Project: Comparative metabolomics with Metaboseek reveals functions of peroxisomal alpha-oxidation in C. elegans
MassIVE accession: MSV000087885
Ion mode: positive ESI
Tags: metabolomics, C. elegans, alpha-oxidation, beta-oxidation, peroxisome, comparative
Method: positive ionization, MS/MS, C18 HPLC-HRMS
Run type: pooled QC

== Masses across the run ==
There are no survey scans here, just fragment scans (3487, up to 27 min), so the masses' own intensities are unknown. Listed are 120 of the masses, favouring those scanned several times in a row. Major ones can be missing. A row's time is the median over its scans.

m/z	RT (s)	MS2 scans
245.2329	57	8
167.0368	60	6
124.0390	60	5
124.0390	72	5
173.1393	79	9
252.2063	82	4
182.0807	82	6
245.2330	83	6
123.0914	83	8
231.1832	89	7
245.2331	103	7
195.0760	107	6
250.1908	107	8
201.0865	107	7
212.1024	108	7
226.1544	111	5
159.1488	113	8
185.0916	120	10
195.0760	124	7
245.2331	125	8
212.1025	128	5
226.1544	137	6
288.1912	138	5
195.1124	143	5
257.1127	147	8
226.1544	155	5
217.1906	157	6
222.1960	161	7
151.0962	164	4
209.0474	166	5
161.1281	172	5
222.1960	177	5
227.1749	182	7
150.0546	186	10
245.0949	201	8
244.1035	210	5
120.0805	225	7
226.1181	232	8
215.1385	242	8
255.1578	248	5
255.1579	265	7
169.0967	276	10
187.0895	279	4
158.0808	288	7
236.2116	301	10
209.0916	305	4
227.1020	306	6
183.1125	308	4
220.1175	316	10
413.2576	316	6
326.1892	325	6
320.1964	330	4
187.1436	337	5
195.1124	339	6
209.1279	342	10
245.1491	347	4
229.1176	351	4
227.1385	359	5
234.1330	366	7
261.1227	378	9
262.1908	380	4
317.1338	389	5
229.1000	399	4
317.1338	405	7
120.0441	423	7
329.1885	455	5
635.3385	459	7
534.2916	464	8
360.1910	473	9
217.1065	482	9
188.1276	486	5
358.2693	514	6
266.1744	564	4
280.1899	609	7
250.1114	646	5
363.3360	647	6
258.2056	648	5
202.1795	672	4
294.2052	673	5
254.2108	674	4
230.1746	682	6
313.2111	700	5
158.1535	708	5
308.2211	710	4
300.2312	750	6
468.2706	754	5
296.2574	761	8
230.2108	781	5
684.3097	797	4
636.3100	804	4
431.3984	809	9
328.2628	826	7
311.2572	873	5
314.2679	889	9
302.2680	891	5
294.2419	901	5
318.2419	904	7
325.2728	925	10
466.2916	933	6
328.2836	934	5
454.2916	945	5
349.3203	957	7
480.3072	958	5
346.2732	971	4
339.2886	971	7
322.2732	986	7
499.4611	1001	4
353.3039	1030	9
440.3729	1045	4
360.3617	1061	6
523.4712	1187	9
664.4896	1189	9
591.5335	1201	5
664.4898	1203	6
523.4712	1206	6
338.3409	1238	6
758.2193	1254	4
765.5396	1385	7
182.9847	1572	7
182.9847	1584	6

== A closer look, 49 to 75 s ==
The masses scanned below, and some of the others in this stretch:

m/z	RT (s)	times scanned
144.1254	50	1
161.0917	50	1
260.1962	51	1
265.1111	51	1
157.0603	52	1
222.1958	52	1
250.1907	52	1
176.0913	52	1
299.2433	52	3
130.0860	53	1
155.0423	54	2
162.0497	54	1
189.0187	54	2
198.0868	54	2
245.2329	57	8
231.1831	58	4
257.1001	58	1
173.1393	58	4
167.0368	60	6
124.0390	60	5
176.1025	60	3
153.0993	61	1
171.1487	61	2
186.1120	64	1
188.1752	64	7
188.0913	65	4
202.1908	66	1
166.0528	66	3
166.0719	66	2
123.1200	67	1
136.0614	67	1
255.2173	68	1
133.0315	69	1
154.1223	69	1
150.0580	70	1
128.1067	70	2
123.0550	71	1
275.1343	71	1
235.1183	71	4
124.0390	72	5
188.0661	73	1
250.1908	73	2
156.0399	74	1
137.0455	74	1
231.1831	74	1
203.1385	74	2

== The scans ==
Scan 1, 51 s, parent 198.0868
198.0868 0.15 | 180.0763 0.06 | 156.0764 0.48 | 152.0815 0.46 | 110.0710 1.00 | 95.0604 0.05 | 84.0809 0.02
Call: [M+H]+ of N-Acetylhistidine (C8H11N3O3); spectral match. CC(=O)NC(Cc1cnc[nH]1)C(=O)O.
Assigned peaks: 95.0604: C5H7N2+; 110.0710: C5H8N3+ histidine immonium; 152.0815: C7H10N3O+ loss of CH2O2; 156.0764: C6H10N3O2+ loss of C2H2O; 180.0763: C8H10N3O2+ loss of H2O; 198.0868: C8H12N3O3+ precursor

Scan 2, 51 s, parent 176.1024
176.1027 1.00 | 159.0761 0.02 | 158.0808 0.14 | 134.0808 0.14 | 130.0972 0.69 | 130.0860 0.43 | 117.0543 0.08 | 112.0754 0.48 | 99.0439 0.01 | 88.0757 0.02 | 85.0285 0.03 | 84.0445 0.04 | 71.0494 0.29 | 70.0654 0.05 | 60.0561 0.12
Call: Likely formula C6H13N3O3 ([M+H]+, ion C6H14N3O3+).
Assigned peaks: 70.0654: C4H8N+; 71.0494: C4H7O+; 84.0445: C4H6NO+ loss of C2H8N2O2; 117.0543: C5H9O3+ loss of CH5N3; 130.0972: C5H12N3O+ loss of CH2O2; 134.0808: C5H12NO3+ loss of CH2N2; 176.1027: C6H14N3O3+ precursor
Candidates for C6H13N3O3 [M+H]+, with the chance of each: 0.19 5-Guanidino-2-hydroxypentanoic acid, N=C(N)NCCCC(O)C(=O)O; 0.81 not listed

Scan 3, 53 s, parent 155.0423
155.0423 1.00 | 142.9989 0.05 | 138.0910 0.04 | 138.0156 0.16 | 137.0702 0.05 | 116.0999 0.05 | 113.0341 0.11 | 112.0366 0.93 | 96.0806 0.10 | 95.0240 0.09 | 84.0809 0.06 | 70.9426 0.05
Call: Likely formula C4H8N2O3 ([M+Na]+, ion C4H8N2NaO3+).
Assigned peaks: 95.0240: C4H3N2O+; 112.0366: C3H7NNaO2+ loss of HNCO; 113.0341: C4H5N2O2+; 138.0156: C4H5NNaO3+ loss of NH3; 155.0423: C4H8N2NaO3+ precursor
Candidates for C4H8N2O3 [M+Na]+, with the chance of each: 0.12 2-(carbamoylamino)propanoic acid, CC(NC(N)=O)C(=O)O; 0.88 not listed

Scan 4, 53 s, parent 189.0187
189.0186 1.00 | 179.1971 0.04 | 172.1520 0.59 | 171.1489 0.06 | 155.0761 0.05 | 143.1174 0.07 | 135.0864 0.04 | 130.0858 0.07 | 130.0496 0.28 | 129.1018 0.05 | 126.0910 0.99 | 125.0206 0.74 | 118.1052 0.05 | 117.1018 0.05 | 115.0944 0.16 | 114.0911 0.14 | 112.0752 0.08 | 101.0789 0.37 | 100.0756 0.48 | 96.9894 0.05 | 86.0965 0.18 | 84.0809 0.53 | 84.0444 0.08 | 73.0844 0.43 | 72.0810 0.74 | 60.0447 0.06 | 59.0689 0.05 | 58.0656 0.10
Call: Fragments with one fitting formula: 84.0444 C4H6NO+, 60.0447 C2H6NO+. No confident formula. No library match.

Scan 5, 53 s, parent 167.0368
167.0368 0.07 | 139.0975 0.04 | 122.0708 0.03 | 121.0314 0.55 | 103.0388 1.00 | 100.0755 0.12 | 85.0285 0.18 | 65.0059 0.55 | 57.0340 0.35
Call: Likely formula C5H10O4S ([M+H]+, ion C5H11O4S+).
Assigned peaks: 57.0340: C3H5O+; 65.0059: CH5OS+; 85.0285: C4H5O2+; 103.0388: C4H7O3+ loss of CH4OS; 121.0314: C4H9O2S+ loss of CH2O2; 167.0368: C5H11O4S+ precursor
Candidates for C5H10O4S [M+H]+, with the chance of each: 0.33 2-hydroxy-4-methylsulfinylbutanoic acid, CS(=O)CCC(O)C(=O)O; 0.67 not listed

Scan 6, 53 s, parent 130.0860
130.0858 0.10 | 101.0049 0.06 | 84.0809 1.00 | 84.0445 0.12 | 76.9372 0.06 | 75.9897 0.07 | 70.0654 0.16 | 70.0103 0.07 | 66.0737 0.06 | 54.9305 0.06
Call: Likely formula C6H11NO2 ([M+H]+, ion C6H12NO2+).
Assigned peaks: 70.0654: C4H8N+ loss of C2H4O2; 84.0445: C4H6NO+ loss of C2H6O; 84.0809: C5H10N+ loss of CH2O2; 130.0858: C6H12NO2+ precursor
Candidates for C6H11NO2 [M+H]+, with the chance of each: 0.30 Pipecolic acid, O=C(O)C1CCCCN1; 0.70 not listed

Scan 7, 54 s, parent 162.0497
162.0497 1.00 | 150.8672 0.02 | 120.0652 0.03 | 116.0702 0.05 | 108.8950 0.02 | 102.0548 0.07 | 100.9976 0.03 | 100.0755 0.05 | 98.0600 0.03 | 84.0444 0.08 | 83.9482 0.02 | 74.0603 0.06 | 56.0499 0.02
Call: Fragments with one fitting formula: 84.0444 C4H6NO+. Often a marker: 84.0444 (glutamate or glutamine fragment); isomers are possible. No confident formula. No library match.

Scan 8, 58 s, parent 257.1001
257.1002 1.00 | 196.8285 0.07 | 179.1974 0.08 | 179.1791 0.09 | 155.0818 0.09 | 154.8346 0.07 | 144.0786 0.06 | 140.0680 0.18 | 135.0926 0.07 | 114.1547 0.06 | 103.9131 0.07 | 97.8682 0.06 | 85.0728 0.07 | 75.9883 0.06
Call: The ion is C11H14N4NaO2+. Another ion of the same compound would help confirm this.

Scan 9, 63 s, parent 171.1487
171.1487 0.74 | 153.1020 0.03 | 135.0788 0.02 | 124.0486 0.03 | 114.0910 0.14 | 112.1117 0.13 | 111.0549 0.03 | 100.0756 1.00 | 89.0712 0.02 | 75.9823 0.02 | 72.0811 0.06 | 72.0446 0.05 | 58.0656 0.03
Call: Likely formula C9H18N2O ([M+H]+, ion C9H19N2O+).
Assigned peaks: 72.0446: C3H6NO+ loss of C6H13N; 72.0811: C4H10N+ loss of C5H9NO; 100.0756: C5H10NO+ loss of C4H9N; 112.1117: C7H14N+ loss of C2H5NO; 114.0910: C6H12NO+ loss of C3H7N; 171.1487: C9H19N2O+ precursor
Candidates for C9H18N2O [M+H]+, with the chance of each: 0.11 N-(3-pyrrolidin-1-ylpropyl)acetamide, CC(=O)NCCCN1CCCC1 (in silico); 0.89 not listed

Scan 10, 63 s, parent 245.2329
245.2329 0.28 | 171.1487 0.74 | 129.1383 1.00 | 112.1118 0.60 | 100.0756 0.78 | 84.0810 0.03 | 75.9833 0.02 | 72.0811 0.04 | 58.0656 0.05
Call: [M+H]+, C12H28N4O, CC(O)=NCCCNCCCCNCCCN, N1-acetylspermine [level 2].
Assigned peaks: 58.0656: C3H8N+; 72.0811: C4H10N+; 84.0810: C5H10N+; 100.0756: C5H10NO+ (*CCCN=C(C)O); 112.1118: C7H14N+; 129.1383: C7H17N2+ (*CCCCNCCCN); 171.1487: C9H19N2O+ (*CCCCNCCCN=C(C)O); 245.2329: C12H29N4O+ precursor

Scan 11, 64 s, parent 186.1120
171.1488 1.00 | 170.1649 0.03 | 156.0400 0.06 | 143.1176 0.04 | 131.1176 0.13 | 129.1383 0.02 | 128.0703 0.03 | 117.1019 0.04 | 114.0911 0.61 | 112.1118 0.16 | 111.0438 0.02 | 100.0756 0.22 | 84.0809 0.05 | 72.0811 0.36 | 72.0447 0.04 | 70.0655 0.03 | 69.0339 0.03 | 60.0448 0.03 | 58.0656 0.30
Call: Likely formula C9H15NO3 ([M+H]+, ion C9H16NO3+).
Assigned peaks: 58.0656: C3H8N+; 72.0811: C4H10N+; 84.0809: C5H10N+; 100.0756: C5H10NO+ loss of C4H6O2; 112.1118: C7H14N+ loss of C2H2O3; 114.0911: C6H12NO+ loss of C3H4O2

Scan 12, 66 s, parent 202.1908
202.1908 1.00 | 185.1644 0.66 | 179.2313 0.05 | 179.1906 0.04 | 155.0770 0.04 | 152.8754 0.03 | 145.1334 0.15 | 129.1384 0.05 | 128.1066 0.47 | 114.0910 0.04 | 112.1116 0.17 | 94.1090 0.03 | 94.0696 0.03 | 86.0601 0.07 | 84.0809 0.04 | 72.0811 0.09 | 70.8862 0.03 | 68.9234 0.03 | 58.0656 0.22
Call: Likely formula C10H23N3O ([M+H]+, ion C10H24N3O+).
Assigned peaks: 58.0656: C3H8N+; 72.0811: C4H10N+; 84.0809: C5H10N+; 86.0601: C4H8NO+; 112.1116: C7H14N+ loss of C3H10N2O; 114.0910: C6H12NO+ loss of C4H12N2; 128.1066: C7H14NO+ loss of C3H10N2; 129.1384: C7H17N2+ loss of C3H7NO; 145.1334: C7H17N2O+ loss of C3H7N; 185.1644: C10H21N2O+ loss of NH3; 202.1908: C10H24N3O+ precursor
Candidates for C10H23N3O [M+H]+, with the chance of each: 0.07 CCC(=O)NCCCCNCCCN (in silico); 0.06 N-[4-(4-aminobutylamino)butyl]acetamide, CC(=O)NCCCCNCCCCN; 0.05 CC(=O)NCCCCCNCCCN (in silico); 0.82 not listed

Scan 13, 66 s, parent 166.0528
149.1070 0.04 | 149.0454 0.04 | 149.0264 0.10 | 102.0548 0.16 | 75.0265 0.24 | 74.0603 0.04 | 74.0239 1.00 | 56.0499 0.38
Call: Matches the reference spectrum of Methionine sulfoxide. Formula C5H11NO3S, ion [M+H]+, structure CS(=O)CCC(N)C(=O)O.
Assigned peaks: 56.0499: C3H6N+; 74.0239: C2H4NO2+ loss of C3H8OS; 74.0603: C3H8NO+ loss of C2H4O2S; 102.0548: C4H8NO2+ (*CCC(N)C(=O)O); 149.0264: C5H9O3S+ loss of NH3

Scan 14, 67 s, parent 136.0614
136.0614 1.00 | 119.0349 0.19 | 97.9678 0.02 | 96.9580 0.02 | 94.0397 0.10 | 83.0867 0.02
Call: The ion is C5H6N5+.
Assigned peaks: 94.0397: C4H4N3+ loss of CH2N2; 119.0349: C5H3N4+ loss of NH3; 136.0614: C5H6N5+ precursor

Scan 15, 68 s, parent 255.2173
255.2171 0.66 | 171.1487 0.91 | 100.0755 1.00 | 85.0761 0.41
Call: Best ion formula, uncertain: C13H27N4O+.
Assigned peaks: 85.0761: C4H9N2+; 100.0755: C5H10NO+; 171.1487: C9H19N2O+ loss of C4H8N2; 255.2171: C13H27N4O+ precursor

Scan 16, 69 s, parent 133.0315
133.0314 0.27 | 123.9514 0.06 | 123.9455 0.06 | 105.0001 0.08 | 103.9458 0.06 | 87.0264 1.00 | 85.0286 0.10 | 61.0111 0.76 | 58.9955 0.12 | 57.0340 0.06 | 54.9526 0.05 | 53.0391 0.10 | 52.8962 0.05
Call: Likely formula C5H8O2S ([M+H]+, ion C5H9O2S+).
Assigned peaks: 53.0391: C4H5+ loss of CH4O2S; 57.0340: C3H5O+ loss of C2H4OS; 58.9955: C2H3S+ loss of C3H6O2; 61.0111: C2H5S+ loss of C3H4O2; 85.0286: C4H5O2+ loss of CH4S; 87.0264: C4H7S+ loss of CH2O2; 105.0001: C3H5O2S+ loss of C2H4; 133.0314: C5H9O2S+ precursor
Candidates for C5H8O2S [M+H]+, with the chance of each: 0.42 3-methylsulfanyloxolan-2-one, CSC1CCOC1=O; 0.58 not listed

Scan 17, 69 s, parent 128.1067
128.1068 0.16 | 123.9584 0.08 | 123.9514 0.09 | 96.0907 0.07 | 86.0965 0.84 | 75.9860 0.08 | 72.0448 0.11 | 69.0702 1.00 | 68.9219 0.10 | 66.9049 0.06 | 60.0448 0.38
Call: The ion is C7H14NO+. Possibly formed in the source.
Assigned peaks: 60.0448: C2H6NO+ loss of C5H8; 69.0702: C5H9+ loss of C2H5NO; 72.0448: C3H6NO+ loss of C4H8; 86.0965: C5H12N+ loss of C2H2O; 128.1068: C7H14NO+ precursor

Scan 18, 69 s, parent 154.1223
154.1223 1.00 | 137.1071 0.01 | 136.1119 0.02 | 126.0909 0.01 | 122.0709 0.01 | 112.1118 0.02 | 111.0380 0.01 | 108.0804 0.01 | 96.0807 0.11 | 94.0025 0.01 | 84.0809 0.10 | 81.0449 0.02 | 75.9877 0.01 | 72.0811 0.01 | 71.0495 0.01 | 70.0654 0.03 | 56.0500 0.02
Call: The ion is C9H16NO+.
Assigned peaks: 56.0500: C3H6N+ loss of C6H10O; 70.0654: C4H8N+ loss of C5H8O; 71.0495: C4H7O+ loss of C5H9N; 72.0811: C4H10N+ loss of C5H6O; 84.0809: C5H10N+ loss of C4H6O; 96.0807: C6H10N+ loss of C3H6O; 108.0804: C7H10N+ loss of C2H6O; 112.1118: C7H14N+ loss of C2H2O; 126.0909: C7H12NO+ loss of C2H4; 136.1119: C9H14N+ loss of H2O; 154.1223: C9H16NO+ precursor

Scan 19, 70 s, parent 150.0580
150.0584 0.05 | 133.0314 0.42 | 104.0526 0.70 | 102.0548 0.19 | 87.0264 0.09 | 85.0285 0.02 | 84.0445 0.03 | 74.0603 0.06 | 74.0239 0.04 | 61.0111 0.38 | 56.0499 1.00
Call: [M+H]+ of Methionine (C5H11NO2S); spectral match. S(C)CCC(N)C(=O)O.
Assigned peaks: 56.0499: C3H6N+ loss of C2H6O2S; 61.0111: C2H5S+ loss of C3H7NO2; 74.0239: C2H4NO2+ loss of C3H8S; 74.0603: C3H8NO+ loss of C2H4OS; 84.0445: C4H6NO+; 85.0285: C4H5O2+; 87.0264: C4H7S+ loss of CH5NO2; 102.0548: C4H8NO2+ loss of CH4S; 104.0526: C4H10NS+ loss of CH2O2; 133.0314: C5H9O2S+ loss of NH3; 150.0584: C5H12NO2S+ precursor

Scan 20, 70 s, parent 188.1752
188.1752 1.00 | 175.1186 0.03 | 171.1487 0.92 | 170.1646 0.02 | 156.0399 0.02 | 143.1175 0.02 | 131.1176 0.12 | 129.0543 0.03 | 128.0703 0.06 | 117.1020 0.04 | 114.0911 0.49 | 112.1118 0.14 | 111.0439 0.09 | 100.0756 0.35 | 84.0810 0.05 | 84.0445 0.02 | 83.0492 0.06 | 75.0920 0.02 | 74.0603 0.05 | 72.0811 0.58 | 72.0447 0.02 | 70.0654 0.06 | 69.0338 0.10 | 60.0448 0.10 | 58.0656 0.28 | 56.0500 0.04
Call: Tentative: N8-Acetylspermidine (C9H21N3O, [M+H]+), CC(O)=NCCCCNCCCN, or a close isomer. Alternative with the same formula: N1-Acetylspermidine (CC(=O)NCCCNCCCCN).
Assigned peaks: 58.0656: C3H8N+; 60.0448: C2H6NO+; 70.0654: C4H8N+; 72.0447: C3H6NO+; 72.0811: C4H10N+; 75.0920: C3H11N2+; 84.0810: C5H10N+; 100.0756: C5H10NO+ loss of C4H12N2; 112.1118: C7H14N+ loss of C2H8N2O; 114.0911: C6H12NO+ loss of C3H10N2; 131.1176: C6H15N2O+ loss of C3H7N; 143.1175: C7H15N2O+ loss of C2H7N; 170.1646: C9H20N3+ loss of H2O; 171.1487: C9H19N2O+ loss of NH3; 188.1752: C9H22N3O+ precursor

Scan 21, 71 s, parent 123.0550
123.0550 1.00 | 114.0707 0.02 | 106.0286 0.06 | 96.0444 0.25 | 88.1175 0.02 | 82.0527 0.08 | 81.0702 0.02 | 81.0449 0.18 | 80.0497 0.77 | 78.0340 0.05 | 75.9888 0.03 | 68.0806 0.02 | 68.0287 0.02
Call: [M+H]+ of C6H6N2O; best candidate, uncertain: Nicotinamide, NC(=O)c1cccnc1. The call may need more than this one scan.
Assigned peaks: 78.0340: C5H4N+ loss of CH3NO; 80.0497: C5H6N+ loss of HNCO; 81.0449: C4H5N2+ loss of C2H2O; 96.0444: C5H6NO+ loss of HCN; 106.0286: C6H4NO+ loss of NH3; 123.0550: C6H7N2O+ precursor
Candidates for C6H6N2O [M+H]+, with the chance of each: 0.64 Nicotinamide, NC(=O)c1cccnc1; 0.36 not listed

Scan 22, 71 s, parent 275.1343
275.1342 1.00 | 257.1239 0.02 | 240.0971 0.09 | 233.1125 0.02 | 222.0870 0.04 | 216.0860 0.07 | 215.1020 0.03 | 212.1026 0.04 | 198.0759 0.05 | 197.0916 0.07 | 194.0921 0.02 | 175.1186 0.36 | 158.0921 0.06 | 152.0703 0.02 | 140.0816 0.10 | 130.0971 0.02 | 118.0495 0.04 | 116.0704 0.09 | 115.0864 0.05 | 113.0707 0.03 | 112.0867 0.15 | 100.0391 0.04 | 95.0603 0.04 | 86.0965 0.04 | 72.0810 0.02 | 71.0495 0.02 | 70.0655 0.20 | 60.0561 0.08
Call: Tentatively 5-carbamimidamido-2-(3-carboxypropanoylamino)pentanoic acid, NC(N)=NCCCC(NC(=O)CCC(=O)O)C(=O)O or a related isomer (C10H18N4O5, [M+H]+).
Assigned peaks: 70.0655: C4H8N+; 71.0495: C4H7O+; 72.0810: C4H10N+; 86.0965: C5H12N+; 95.0603: C5H7N2+; 100.0391: C4H6NO2+; 112.0867: C5H10N3+; 113.0707: C5H9N2O+; 115.0864: C5H11N2O+; 116.0704: C5H10NO2+; 118.0495: C4H8NO3+; 130.0971: C5H12N3O+; 140.0816: C6H10N3O+; 152.0703: C8H10NO2+; 158.0921: C6H12N3O2+; 175.1186: C6H15N4O2+; 194.0921: C9H12N3O2+; 197.0916: C9H13N2O3+ loss of CH6N2O2; 198.0759: C9H12NO4+ loss of CH7N3O; 212.1026: C9H14N3O3+ loss of CH5NO2; 215.1020: C9H15N2O4+ loss of CH4N2O; 216.0860: C9H14NO5+ loss of CH5N3; 222.0870: C10H12N3O3+ loss of 2 H2O + NH3; 233.1125: C9H17N2O5+ loss of CH2N2; 240.0971: C10H14N3O4+ loss of H2O + NH3; 257.1239: C10H17N4O4+ loss of H2O; 275.1342: C10H19N4O5+ precursor
Candidates for C10H18N4O5 [M+H]+, with the chance of each: 0.12 5-carbamimidamido-2-(3-carboxypropanoylamino)pentanoic acid, NC(N)=NCCCC(NC(=O)CCC(=O)O)C(=O)O; 0.88 not listed

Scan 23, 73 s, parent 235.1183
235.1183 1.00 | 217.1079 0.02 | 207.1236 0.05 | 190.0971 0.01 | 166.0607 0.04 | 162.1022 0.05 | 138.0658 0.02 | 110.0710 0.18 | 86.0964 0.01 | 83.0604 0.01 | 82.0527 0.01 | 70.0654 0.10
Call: Cyclo(his-pro), C11H14N4O2, [M+H]+, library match (level 2). SMILES O=C1NC(Cc2cnc[nH]2)C(=O)N2CCCC12.
Assigned peaks: 70.0654: C4H8N+; 110.0710: C5H8N3+; 138.0658: C6H8N3O+ loss of C5H7NO; 162.1022: C9H12N3+ loss of C2H3NO2; 166.0607: C7H8N3O2+ loss of C4H7N; 190.0971: C10H12N3O+ loss of CH3NO; 207.1236: C10H15N4O+ loss of CO; 217.1079: C11H13N4O+ loss of H2O; 235.1183: C11H15N4O2+ precursor

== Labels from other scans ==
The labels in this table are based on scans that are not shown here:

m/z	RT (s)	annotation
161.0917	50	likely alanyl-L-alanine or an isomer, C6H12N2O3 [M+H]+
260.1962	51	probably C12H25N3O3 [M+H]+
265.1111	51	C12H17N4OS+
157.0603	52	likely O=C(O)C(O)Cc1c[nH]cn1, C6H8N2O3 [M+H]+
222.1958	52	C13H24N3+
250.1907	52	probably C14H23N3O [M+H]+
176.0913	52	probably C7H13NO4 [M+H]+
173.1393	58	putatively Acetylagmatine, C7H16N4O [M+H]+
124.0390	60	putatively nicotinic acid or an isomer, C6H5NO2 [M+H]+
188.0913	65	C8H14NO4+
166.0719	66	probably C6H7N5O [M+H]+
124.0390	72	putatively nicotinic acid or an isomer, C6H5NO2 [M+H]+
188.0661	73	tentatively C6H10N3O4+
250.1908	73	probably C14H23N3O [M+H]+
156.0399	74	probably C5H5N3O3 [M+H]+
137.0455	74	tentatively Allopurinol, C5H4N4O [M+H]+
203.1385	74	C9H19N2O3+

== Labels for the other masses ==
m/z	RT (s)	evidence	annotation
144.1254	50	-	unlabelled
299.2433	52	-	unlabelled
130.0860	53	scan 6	probably C6H11NO2 [M+H]+
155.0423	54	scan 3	probably C4H8N2O3 [M+Na]+
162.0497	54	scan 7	unlabelled
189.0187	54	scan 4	unlabelled
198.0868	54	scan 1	putatively N-Acetylhistidine, C8H11N3O3 [M+H]+
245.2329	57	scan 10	putatively N1-acetylspermine, C12H28N4O [M+H]+
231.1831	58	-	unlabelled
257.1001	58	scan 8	probably C11H14N4NaO2+
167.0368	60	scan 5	probably C5H10O4S [M+H]+
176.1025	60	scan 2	probably C6H13N3O3 [M+H]+
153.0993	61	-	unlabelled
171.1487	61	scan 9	probably C9H18N2O [M+H]+
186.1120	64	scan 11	probably C9H15NO3 [M+H]+
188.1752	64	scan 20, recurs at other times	tentatively N8-Acetylspermidine or an isomer, C9H21N3O [M+H]+ (perhaps background, or a peak's tail)
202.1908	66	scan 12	probably C10H23N3O [M+H]+
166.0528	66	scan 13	putatively Methionine sulfoxide, C5H11NO3S [M+H]+
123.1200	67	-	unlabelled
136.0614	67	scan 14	C5H6N5+
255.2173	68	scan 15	tentatively C13H27N4O+
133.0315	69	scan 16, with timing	probably [M+H-NH3]+ of the molecule that gives 150.0580 (putatively Methionine)
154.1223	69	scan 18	C9H16NO+
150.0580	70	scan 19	putatively Methionine, C5H11NO2S [M+H]+
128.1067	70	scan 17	C7H14NO+
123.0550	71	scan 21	tentatively Nicotinamide, C6H6N2O [M+H]+
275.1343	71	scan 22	tentatively 5-carbamimidamido-2-(3-carboxypropanoylamino)pentanoic acid or an isomer, C10H18N4O5 [M+H]+
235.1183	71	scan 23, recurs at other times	putatively Cyclo(his-pro), C11H14N4O2 [M+H]+ (perhaps background, or a peak's tail)
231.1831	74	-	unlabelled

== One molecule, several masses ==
- At 70 s, 2 masses probably come from one molecule, putatively Methionine (C5H11NO2S): 150.0580 [M+H]+ and 133.0315 [M+H-NH3]+.